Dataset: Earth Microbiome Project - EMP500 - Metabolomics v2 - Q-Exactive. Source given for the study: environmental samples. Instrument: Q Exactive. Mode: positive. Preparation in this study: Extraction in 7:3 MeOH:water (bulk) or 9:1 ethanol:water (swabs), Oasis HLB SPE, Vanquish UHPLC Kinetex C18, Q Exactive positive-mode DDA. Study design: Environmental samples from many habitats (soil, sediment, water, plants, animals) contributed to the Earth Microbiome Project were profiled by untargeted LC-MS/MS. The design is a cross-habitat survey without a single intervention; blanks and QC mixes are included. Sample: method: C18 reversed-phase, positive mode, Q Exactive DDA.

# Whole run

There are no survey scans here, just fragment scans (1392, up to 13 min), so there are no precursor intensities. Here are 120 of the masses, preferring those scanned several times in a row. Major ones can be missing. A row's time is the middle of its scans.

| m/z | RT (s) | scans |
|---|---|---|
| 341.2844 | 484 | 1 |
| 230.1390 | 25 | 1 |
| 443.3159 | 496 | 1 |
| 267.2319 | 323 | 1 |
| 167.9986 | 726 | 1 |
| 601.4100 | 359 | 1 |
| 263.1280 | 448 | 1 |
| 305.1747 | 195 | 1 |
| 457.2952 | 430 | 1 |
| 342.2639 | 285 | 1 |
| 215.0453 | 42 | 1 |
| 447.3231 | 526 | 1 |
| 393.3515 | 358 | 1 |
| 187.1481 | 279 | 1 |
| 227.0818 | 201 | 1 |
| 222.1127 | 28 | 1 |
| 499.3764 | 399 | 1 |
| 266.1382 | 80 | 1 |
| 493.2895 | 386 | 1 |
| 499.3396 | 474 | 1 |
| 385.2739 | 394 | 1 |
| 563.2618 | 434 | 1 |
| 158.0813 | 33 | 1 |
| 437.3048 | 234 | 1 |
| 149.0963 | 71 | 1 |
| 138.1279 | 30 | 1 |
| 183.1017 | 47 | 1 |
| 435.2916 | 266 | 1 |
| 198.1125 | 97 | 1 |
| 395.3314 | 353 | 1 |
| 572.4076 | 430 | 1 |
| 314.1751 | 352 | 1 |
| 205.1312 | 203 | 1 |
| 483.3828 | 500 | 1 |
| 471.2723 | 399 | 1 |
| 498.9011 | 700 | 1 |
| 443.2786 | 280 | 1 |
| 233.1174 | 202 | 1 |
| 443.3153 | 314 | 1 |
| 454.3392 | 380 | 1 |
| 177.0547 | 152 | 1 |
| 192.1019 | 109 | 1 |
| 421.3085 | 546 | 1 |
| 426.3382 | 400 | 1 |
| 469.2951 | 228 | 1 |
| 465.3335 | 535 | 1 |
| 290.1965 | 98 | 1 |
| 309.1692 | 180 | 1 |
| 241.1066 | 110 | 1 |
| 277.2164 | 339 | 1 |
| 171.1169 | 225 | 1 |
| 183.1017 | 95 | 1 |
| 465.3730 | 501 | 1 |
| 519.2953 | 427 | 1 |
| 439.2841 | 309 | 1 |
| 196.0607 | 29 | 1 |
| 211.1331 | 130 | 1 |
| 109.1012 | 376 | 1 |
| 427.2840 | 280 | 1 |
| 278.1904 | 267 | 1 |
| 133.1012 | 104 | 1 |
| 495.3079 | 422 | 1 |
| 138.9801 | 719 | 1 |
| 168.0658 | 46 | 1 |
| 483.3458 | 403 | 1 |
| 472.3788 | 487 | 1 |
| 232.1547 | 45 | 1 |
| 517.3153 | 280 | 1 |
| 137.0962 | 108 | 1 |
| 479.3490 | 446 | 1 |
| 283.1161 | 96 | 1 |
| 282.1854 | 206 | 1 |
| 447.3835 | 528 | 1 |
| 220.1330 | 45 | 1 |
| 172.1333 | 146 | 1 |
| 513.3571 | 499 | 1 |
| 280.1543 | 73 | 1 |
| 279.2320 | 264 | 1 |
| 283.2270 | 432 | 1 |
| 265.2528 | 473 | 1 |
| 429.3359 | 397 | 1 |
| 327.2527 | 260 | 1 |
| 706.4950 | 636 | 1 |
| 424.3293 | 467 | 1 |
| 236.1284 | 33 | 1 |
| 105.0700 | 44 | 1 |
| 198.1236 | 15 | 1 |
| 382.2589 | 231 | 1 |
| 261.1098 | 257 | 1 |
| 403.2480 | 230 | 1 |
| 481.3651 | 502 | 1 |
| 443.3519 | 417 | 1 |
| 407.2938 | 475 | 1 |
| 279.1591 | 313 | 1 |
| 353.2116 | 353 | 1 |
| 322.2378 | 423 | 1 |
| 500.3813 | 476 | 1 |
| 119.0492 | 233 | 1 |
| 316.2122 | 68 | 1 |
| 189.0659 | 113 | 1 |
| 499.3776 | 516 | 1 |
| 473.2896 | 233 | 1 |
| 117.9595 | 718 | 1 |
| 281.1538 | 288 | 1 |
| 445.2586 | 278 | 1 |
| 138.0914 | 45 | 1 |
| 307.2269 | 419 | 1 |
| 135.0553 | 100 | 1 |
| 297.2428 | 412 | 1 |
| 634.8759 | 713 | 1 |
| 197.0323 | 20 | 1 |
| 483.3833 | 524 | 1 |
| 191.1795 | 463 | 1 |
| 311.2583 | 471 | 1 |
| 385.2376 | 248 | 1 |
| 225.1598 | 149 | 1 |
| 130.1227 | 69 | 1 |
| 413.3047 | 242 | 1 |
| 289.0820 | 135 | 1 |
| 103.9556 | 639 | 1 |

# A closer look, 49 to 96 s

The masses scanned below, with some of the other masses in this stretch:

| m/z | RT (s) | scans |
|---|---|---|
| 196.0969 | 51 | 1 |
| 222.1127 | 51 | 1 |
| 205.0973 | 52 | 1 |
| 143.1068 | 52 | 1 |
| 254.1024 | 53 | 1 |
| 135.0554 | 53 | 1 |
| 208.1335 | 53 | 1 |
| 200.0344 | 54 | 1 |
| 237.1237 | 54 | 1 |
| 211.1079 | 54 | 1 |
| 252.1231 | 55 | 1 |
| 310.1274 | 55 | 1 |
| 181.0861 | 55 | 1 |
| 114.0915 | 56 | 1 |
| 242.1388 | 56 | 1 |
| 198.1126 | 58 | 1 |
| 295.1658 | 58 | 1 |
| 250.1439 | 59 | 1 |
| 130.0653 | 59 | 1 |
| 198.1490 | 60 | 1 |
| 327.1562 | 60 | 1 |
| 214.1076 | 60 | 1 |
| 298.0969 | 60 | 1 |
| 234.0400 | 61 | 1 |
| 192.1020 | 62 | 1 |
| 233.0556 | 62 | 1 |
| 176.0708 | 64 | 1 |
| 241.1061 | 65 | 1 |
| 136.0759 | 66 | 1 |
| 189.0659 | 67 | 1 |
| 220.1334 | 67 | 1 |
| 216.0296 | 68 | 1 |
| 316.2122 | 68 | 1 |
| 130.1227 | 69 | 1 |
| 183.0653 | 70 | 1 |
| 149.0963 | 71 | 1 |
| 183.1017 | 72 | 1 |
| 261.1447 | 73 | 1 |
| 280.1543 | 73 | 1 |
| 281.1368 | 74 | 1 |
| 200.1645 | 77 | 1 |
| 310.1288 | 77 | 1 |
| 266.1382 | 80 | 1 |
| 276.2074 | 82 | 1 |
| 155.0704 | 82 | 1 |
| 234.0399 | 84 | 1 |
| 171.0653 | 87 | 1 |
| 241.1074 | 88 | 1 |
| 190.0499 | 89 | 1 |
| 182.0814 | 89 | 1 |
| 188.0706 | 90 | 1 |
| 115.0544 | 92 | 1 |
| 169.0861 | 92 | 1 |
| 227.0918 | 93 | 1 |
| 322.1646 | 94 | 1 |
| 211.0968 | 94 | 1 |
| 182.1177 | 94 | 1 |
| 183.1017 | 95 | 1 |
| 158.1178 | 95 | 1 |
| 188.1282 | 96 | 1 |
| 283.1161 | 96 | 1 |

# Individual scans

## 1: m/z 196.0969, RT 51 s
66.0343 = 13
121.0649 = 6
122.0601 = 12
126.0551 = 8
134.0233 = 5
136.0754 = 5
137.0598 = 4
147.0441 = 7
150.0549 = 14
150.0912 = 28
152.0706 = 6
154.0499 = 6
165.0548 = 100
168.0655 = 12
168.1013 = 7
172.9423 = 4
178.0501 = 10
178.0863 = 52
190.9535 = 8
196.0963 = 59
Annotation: [M+H]+ of C10H13NO3; a weak lead is N-Methyltyrosine, CNC(Cc1ccc(O)cc1)C(=O)O or something close to it.
Candidates for C10H13NO3 [M+H]+, with the chance of each:
- N-Methyltyrosine, CNC(Cc1ccc(O)cc1)C(=O)O 0.43
- none of these 0.57
Assigned peaks:
- 66.0343 C4H4N+
- 121.0649 C8H9O+
- 122.0601 C7H8NO+
- 126.0551 C6H8NO2+
- 134.0233 C7H4NO2+
- 136.0754 C8H10NO+
- 137.0598 C8H9O2+
- 147.0441 C9H7O2+
- 150.0549 C8H8NO2+
- 150.0912 C9H12NO+
- 152.0706 C8H10NO2+
- 154.0499 C7H8NO3+
- 165.0548 C9H9O3+
- 168.0655 C8H10NO3+
- 168.1013 C9H14NO2+
- 178.0863 C10H12NO2+
- 196.0963 C10H14NO3+ precursor

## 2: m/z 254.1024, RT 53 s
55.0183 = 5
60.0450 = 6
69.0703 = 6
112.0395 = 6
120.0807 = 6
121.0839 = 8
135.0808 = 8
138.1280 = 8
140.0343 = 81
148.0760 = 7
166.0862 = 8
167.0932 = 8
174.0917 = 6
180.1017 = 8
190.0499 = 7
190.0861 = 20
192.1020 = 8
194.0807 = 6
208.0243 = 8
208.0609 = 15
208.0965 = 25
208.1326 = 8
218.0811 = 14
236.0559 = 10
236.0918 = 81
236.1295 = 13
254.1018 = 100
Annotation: Ion C12H16NO5+, likely [M+H]+ of C12H15NO5; structure open.
Assigned peaks:
- 55.0183 C3H3O+
- 60.0450 C2H6NO+
- 69.0703 C5H9+
- 112.0395 C5H6NO2+
- 120.0807 C8H10N+
- 135.0808 C9H11O+
- 138.1280 C9H16N+
- 140.0343 C6H6NO3+
- 148.0760 C9H10NO+
- 166.0862 C9H12NO2+
- 174.0917 C11H12NO+
- 180.1017 C10H14NO2+
- 190.0499 C10H8NO3+
- 190.0861 C11H12NO2+
- 192.1020 C11H14NO2+
- 194.0807 C10H12NO3+
- 208.0609 C10H10NO4+
- 208.0965 C11H14NO3+
- 218.0811 C12H12NO3+
- 236.0918 C12H14NO4+
- 254.1018 C12H16NO5+ precursor

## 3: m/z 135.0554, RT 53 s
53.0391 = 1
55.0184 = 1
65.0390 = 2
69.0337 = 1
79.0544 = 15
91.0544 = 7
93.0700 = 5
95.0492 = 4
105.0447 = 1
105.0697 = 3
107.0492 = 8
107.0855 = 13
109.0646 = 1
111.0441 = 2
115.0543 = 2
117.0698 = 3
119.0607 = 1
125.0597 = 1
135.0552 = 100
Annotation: Ion C7H7N2O+, likely [M+H]+ of C7H6N2O; structure open.

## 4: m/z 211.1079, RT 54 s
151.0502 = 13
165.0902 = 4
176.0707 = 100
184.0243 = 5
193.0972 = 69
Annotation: Composition C10H15N2O3+; not identified further.
Assigned peaks:
- 151.0502 C7H7N2O2+
- 176.0707 C10H10NO2+
- 193.0972 C10H13N2O2+

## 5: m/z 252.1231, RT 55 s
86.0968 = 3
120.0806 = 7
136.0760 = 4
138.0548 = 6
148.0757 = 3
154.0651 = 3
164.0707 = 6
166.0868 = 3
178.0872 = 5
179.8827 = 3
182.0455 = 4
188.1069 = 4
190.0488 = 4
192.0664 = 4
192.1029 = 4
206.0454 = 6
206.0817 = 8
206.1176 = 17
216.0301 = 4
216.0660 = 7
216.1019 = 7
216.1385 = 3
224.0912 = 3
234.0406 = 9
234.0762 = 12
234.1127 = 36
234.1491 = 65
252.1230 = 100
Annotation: Ion C13H18NO4+, likely [M+H]+ of C13H17NO4; structure open.

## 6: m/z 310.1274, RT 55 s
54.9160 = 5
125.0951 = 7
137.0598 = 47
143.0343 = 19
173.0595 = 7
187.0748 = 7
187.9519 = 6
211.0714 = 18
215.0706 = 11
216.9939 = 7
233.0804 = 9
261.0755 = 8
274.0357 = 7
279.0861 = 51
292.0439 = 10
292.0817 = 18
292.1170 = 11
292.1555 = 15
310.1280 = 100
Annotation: Losses from the precursor: H2O to 292.1170, CH5N to 279.0861. By mass alone: 143.0343 C6H7O4+. No formula scored well. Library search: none.

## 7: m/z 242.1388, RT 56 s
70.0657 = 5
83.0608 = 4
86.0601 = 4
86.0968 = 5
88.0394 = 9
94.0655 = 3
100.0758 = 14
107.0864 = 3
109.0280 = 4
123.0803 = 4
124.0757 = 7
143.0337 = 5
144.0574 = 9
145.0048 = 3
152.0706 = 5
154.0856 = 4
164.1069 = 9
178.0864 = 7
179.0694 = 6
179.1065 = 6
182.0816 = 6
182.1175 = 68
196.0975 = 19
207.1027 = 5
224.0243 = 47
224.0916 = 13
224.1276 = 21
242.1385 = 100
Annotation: Composition C12H20NO4+; not identified further.
Assigned peaks:
- 70.0657 C4H8N+
- 86.0601 C4H8NO+
- 86.0968 C5H12N+
- 88.0394 C3H6NO2+
- 94.0655 C6H8N+
- 100.0758 C5H10NO+
- 107.0864 C8H11+
- 109.0280 C6H5O2+
- 123.0803 C8H11O+
- 124.0757 C7H10NO+
- 143.0337 C6H7O4+
- 144.0574 C10H8O+•
- 152.0706 C8H10NO2+
- 154.0856 C8H12NO2+
- 164.1069 C10H14NO+
- 178.0864 C10H12NO2+
- 179.0694 C10H11O3+
- 179.1065 C11H15O2+
- 182.0816 C9H12NO3+
- 182.1175 C10H16NO2+
- 196.0975 C10H14NO3+
- 207.1027 C12H15O3+
- 224.1276 C12H18NO3+
- 242.1385 C12H20NO4+ precursor

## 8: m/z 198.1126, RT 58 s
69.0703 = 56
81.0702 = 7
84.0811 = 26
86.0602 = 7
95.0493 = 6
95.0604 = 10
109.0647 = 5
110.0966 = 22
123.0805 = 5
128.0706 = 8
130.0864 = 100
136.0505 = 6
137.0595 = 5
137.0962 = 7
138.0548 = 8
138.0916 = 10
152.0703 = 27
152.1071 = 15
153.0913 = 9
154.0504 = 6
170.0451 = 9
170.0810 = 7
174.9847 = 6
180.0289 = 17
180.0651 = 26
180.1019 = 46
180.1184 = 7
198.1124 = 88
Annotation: Ion C10H16NO3+, likely [M+H]+ of C10H15NO3; structure open.
Candidates for C10H15NO3 [M+H]+, with the chance of each:
- 1-[[(E)-but-2-enoyl]amino]cyclopentane-1-carboxylic acid, CC=CC(=O)NC1(C(=O)O)CCCC1 0.44
- 1-(cyclopropanecarbonylamino)cyclopentane-1-carboxylic acid, O=C(NC1(C(=O)O)CCCC1)C1CC1 0.09
- none of these 0.47
Assigned peaks:
- 69.0703 C5H9+
- 81.0702 C6H9+
- 84.0811 C5H10N+
- 86.0602 C4H8NO+
- 95.0493 C6H7O+
- 109.0647 C7H9O+
- 110.0966 C7H12N+
- 123.0805 C8H11O+
- 128.0706 C6H10NO2+
- 130.0864 C6H12NO2+
- 137.0595 C8H9O2+
- 137.0962 C9H13O+
- 138.0548 C7H8NO2+
- 138.0916 C8H12NO+
- 152.0703 C8H10NO2+
- 152.1071 C9H14NO+
- 153.0913 C9H13O2+
- 154.0504 C7H8NO3+
- 170.0810 C8H12NO3+
- 180.1019 C10H14NO2+
- 198.1124 C10H16NO3+ precursor

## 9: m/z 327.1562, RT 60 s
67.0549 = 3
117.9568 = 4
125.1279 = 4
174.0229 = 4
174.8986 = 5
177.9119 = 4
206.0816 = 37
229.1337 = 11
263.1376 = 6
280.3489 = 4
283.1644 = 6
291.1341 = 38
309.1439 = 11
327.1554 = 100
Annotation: Losses from the precursor: 2 H2O to 291.1341. Candidate ion formulas, none certain: C15H23N2O6+, score 0.53. If right, neutral C15H22N2O6, [M+H]+. Under C15H23N2O6+: fragment formulas: 309.1439 C15H21N2O5+, 291.1341 C15H19N2O4+, 283.1644 C14H23N2O4+, 229.1337 C14H17N2O+, 206.0816 C11H12NO3+, 67.0549 C5H7+. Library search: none.

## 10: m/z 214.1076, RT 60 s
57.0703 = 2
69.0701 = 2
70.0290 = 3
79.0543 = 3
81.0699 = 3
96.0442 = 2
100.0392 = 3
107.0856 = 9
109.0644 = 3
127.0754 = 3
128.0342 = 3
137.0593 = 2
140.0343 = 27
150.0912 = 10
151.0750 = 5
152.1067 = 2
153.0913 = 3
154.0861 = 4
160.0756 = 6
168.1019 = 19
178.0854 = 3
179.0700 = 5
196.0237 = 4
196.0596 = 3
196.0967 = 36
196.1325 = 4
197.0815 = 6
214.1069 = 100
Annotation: Ion C10H16NO4+, likely [M+H]+ of C10H15NO4; structure open.
Assigned peaks:
- 57.0703 C4H9+
- 69.0701 C5H9+
- 70.0290 C3H4NO+
- 79.0543 C6H7+
- 81.0699 C6H9+
- 96.0442 C5H6NO+
- 100.0392 C4H6NO2+
- 107.0856 C8H11+
- 109.0644 C7H9O+
- 127.0754 C7H11O2+
- 128.0342 C5H6NO3+
- 137.0593 C8H9O2+
- 140.0343 C6H6NO3+
- 150.0912 C9H12NO+
- 151.0750 C9H11O2+
- 152.1067 C9H14NO+
- 153.0913 C9H13O2+
- 154.0861 C8H12NO2+
- 160.0756 C10H10NO+
- 168.1019 C9H14NO2+
- 178.0854 C10H12NO2+
- 179.0700 C10H11O3+
- 196.0967 C10H14NO3+
- 197.0815 C10H13O4+
- 214.1069 C10H16NO4+ precursor

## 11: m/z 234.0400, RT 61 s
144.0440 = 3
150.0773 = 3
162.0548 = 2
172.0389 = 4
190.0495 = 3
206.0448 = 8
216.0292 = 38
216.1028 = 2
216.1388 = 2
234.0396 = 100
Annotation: Ion C11H8NO5+, likely [M+H]+ of C11H7NO5; structure open.
Assigned peaks:
- 144.0440 C9H6NO+
- 162.0548 C9H8NO2+
- 172.0389 C10H6NO2+
- 190.0495 C10H8NO3+
- 206.0448 C10H8NO4+
- 216.0292 C11H6NO4+
- 234.0396 C11H8NO5+ precursor

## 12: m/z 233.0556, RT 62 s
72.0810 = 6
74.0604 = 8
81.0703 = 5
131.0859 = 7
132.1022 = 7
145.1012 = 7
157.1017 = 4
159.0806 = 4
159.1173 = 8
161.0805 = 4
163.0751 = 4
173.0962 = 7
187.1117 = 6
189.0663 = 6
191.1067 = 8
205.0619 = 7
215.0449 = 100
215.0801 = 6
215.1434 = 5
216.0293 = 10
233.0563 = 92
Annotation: Ion C11H9N2O4+, likely [M+H]+ of C11H8N2O4; structure open.
Assigned peaks:
- 189.0663 C10H9N2O2+
- 205.0619 C10H9N2O3+
- 215.0449 C11H7N2O3+
- 216.0293 C11H6NO4+
- 233.0563 C11H9N2O4+ precursor

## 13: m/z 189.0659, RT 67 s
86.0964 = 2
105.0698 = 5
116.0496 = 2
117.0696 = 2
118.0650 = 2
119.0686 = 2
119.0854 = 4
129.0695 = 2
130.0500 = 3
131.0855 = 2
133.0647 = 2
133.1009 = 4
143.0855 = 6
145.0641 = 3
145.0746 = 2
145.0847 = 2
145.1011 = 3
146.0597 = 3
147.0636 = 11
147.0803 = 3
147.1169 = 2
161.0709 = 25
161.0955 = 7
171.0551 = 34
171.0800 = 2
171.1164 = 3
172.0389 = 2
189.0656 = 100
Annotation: Ion C10H9N2O2+, likely [M+H]+ of C10H8N2O2; structure open.
Assigned peaks:
- 105.0698 C8H9+
- 116.0496 C8H6N+
- 117.0696 C9H9+
- 118.0650 C8H8N+
- 133.0647 C9H9O+
- 146.0597 C9H8NO+
- 161.0709 C9H9N2O+
- 171.0551 C10H7N2O+
- 172.0389 C10H6NO2+
- 189.0656 C10H9N2O2+ precursor

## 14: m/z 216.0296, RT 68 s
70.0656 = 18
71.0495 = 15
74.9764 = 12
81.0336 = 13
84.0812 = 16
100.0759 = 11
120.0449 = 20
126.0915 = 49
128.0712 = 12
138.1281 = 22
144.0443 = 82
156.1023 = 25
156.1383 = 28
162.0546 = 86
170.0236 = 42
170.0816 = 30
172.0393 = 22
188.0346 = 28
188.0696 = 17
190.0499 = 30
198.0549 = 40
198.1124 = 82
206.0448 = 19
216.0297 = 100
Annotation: Losses from the precursor: CO to 188.0346, CO2 to 172.0393, CH2O2 to 170.0236. No formula scored well. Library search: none.

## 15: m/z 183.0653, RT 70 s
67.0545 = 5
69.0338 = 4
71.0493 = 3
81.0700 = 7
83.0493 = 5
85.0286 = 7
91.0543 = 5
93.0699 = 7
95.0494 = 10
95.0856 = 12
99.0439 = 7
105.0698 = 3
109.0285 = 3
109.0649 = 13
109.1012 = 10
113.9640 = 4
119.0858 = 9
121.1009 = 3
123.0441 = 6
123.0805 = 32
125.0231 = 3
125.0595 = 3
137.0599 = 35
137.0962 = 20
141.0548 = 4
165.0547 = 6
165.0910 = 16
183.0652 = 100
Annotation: Composition C9H11O4+; not identified further.
Assigned peaks:
- 67.0545 C5H7+
- 69.0338 C4H5O+
- 71.0493 C4H7O+
- 81.0700 C6H9+
- 83.0493 C5H7O+
- 85.0286 C4H5O2+
- 91.0543 C7H7+
- 93.0699 C7H9+
- 95.0494 C6H7O+
- 95.0856 C7H11+
- 99.0439 C5H7O2+
- 105.0698 C8H9+
- 109.0285 C6H5O2+
- 109.0649 C7H9O+
- 123.0441 C7H7O2+
- 125.0231 C6H5O3+
- 125.0595 C7H9O2+
- 137.0599 C8H9O2+
- 141.0548 C7H9O3+
- 165.0547 C9H9O3+
- 183.0652 C9H11O4+ precursor

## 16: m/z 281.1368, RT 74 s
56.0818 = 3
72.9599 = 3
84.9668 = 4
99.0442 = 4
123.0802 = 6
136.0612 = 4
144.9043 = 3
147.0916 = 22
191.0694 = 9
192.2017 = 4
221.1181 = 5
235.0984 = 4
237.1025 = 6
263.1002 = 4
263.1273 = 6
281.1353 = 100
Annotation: Losses from the precursor: H2O to 263.1273. By mass alone: 147.0916 C9H11N2+, 123.0802 C8H11O+, 99.0442 C5H7O2+. No formula scored well. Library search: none.

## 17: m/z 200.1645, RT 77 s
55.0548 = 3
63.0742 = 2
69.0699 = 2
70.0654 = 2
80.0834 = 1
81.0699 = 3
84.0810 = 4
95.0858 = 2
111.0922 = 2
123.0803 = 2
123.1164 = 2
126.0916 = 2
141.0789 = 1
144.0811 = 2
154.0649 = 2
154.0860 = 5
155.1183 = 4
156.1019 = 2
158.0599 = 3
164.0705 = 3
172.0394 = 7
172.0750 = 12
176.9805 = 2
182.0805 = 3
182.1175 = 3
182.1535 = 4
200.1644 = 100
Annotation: Ion C11H22NO2+, likely [M+H]+ of C11H21NO2; structure open.

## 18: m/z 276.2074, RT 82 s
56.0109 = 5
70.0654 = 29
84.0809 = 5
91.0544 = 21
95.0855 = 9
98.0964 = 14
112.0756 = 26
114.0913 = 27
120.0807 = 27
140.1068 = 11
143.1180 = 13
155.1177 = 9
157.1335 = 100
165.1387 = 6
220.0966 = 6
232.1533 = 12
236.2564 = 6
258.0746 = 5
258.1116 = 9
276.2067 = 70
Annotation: Candidate ion formulas, none certain: C16H26N3O+, score 0.88. If right, neutral C16H25N3O, [M+H]+. Under C16H26N3O+: peaks explained: 165.1387 C10H17N2+, 157.1335 C8H17N2O+, 155.1177 C8H15N2O+, 143.1180 C7H15N2O+, 140.1068 C8H14NO+, 120.0807 C8H10N+, 114.0913 C6H12NO+, 112.0756 C6H10NO+, 98.0964 C6H12N+, 95.0855 C7H11+, 91.0544 C7H7+, 84.0809 C5H10N+, 70.0654 C4H8N+. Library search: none.

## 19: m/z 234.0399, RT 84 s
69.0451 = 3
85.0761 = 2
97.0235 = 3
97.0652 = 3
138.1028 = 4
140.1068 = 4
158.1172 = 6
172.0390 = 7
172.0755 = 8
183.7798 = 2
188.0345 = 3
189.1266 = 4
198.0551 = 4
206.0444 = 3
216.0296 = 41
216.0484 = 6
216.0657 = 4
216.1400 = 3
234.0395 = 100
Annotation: Ion C11H8NO5+, likely [M+H]+ of C11H7NO5; structure open.
Candidates for C11H7NO5 [M+H]+, with the chance of each:
- 4-oxo-1H-quinoline-3,5-dicarboxylic acid, O=C(O)c1c[nH]c2cccc(C(=O)O)c2c1=O 0.11
- 4-Hydroxyquinoline-3,6-dicarboxylic acid, O=C(O)c1ccc2ncc(C(=O)O)c(O)c2c1 0.04
- none of these 0.85
Assigned peaks:
- 172.0390 C10H6NO2+
- 188.0345 C10H6NO3+
- 206.0444 C10H8NO4+
- 216.0296 C11H6NO4+
- 234.0395 C11H8NO5+ precursor

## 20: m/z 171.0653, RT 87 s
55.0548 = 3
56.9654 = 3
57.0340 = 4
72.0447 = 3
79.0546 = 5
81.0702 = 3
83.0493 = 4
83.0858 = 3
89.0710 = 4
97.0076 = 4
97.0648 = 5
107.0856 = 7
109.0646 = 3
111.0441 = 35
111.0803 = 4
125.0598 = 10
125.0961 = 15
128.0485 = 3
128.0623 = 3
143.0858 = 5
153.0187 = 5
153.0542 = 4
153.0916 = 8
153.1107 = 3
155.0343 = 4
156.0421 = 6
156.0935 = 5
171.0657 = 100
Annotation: Ion C8H11O4+, likely [M+H]+ of C8H10O4; structure open.
Assigned peaks:
- 55.0548 C4H7+
- 57.0340 C3H5O+
- 79.0546 C6H7+
- 81.0702 C6H9+
- 83.0493 C5H7O+
- 83.0858 C6H11+
- 97.0648 C6H9O+
- 109.0646 C7H9O+
- 111.0441 C6H7O2+
- 125.0598 C7H9O2+
- 153.0542 C8H9O3+
- 155.0343 C7H7O4+
- 156.0421 C7H8O4+•
- 171.0657 C8H11O4+ precursor

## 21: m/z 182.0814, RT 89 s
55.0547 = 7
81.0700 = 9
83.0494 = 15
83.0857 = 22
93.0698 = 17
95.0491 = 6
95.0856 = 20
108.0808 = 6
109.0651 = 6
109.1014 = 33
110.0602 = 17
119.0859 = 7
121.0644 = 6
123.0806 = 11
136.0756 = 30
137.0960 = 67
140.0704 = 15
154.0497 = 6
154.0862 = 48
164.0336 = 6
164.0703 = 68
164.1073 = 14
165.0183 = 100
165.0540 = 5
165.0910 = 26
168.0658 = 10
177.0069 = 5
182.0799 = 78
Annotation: Ion C9H12NO3+, likely [M+H]+ of C9H11NO3; structure open.
Assigned peaks:
- 55.0547 C4H7+
- 81.0700 C6H9+
- 83.0494 C5H7O+
- 83.0857 C6H11+
- 93.0698 C7H9+
- 95.0491 C6H7O+
- 95.0856 C7H11+
- 108.0808 C7H10N+
- 109.0651 C7H9O+
- 110.0602 C6H8NO+
- 121.0644 C8H9O+
- 123.0806 C8H11O+
- 136.0756 C8H10NO+
- 140.0704 C7H10NO2+
- 154.0497 C7H8NO3+
- 154.0862 C8H12NO2+
- 164.0703 C9H10NO2+
- 165.0540 C9H9O3+
- 168.0658 C8H10NO3+
- 182.0799 C9H12NO3+ precursor

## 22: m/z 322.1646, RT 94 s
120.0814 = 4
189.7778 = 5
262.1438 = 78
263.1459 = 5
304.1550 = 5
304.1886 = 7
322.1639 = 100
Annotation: Ion C17H24NO5+, likely [M+H]+ of C17H23NO5; structure open.
Assigned peaks:
- 120.0814 C8H10N+
- 262.1438 C15H20NO3+
- 304.1550 C17H22NO4+
- 322.1639 C17H24NO5+ precursor

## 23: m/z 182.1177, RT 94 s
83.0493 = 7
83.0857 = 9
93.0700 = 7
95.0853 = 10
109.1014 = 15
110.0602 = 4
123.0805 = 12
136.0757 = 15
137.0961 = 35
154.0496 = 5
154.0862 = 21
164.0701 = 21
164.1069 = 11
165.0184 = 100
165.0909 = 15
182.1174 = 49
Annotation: Ion C10H16NO2+, likely [M+H]+ of C10H15NO2; structure open.
Assigned peaks:
- 83.0493 C5H7O+
- 83.0857 C6H11+
- 93.0700 C7H9+
- 95.0853 C7H11+
- 109.1014 C8H13+
- 110.0602 C6H8NO+
- 123.0805 C8H11O+
- 136.0757 C8H10NO+
- 137.0961 C9H13O+
- 154.0862 C8H12NO2+
- 164.1069 C10H14NO+
- 165.0909 C10H13O2+
- 182.1174 C10H16NO2+ precursor

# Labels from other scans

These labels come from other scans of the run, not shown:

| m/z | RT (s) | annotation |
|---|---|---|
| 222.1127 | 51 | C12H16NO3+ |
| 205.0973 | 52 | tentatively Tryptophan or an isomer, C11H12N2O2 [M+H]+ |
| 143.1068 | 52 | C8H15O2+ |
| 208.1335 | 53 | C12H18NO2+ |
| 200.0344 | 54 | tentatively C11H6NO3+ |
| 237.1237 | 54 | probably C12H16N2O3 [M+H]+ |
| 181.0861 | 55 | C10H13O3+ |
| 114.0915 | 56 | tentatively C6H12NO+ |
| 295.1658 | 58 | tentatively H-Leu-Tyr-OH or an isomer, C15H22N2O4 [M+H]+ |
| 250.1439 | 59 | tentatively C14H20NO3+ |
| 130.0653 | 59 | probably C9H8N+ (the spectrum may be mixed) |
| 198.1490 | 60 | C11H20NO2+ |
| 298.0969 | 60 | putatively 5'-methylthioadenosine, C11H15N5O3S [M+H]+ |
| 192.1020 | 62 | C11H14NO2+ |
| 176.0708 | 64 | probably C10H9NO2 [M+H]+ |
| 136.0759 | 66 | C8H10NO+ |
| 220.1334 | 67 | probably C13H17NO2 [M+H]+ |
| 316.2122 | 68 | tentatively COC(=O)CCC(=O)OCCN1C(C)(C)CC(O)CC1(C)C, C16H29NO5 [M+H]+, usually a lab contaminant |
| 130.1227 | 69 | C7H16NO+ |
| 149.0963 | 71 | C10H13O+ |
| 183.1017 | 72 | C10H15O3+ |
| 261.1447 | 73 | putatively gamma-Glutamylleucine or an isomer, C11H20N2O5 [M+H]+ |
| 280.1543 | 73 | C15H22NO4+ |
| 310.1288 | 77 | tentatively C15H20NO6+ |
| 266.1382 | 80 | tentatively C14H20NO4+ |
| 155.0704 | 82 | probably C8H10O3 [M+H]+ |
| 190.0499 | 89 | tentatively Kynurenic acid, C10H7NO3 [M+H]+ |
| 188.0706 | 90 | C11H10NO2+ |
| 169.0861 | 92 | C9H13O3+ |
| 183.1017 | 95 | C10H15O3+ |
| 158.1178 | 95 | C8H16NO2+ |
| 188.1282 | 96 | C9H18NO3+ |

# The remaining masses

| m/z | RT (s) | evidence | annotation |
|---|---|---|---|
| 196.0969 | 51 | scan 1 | tentatively N-Methyltyrosine or an isomer, C10H13NO3 [M+H]+ |
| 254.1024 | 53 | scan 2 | probably C12H15NO5 [M+H]+ |
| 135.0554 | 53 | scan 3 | probably C7H6N2O [M+H]+ |
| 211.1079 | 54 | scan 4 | C10H15N2O3+ |
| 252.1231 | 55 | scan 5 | probably C13H17NO4 [M+H]+ |
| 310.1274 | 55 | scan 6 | unknown |
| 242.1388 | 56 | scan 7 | C12H20NO4+ |
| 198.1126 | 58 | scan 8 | probably C10H15NO3 [M+H]+ |
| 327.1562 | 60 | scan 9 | unknown |
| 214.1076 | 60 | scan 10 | probably C10H15NO4 [M+H]+ |
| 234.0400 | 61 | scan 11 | probably C11H7NO5 [M+H]+ |
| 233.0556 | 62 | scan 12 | probably C11H8N2O4 [M+H]+ |
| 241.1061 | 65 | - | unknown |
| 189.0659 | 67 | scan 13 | probably C10H8N2O2 [M+H]+ |
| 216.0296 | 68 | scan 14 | unknown |
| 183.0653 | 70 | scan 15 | C9H11O4+ |
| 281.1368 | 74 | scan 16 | unknown |
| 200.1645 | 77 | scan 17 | probably C11H21NO2 [M+H]+ |
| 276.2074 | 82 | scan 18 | unknown |
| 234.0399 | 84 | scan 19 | probably C11H7NO5 [M+H]+ |
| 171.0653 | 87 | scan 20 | probably C8H10O4 [M+H]+ |
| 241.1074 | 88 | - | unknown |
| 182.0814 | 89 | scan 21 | probably C9H11NO3 [M+H]+ |
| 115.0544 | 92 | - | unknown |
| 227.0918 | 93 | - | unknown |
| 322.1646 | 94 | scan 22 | probably C17H23NO5 [M+H]+ |
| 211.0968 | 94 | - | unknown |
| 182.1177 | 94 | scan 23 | probably C10H15NO2 [M+H]+ |
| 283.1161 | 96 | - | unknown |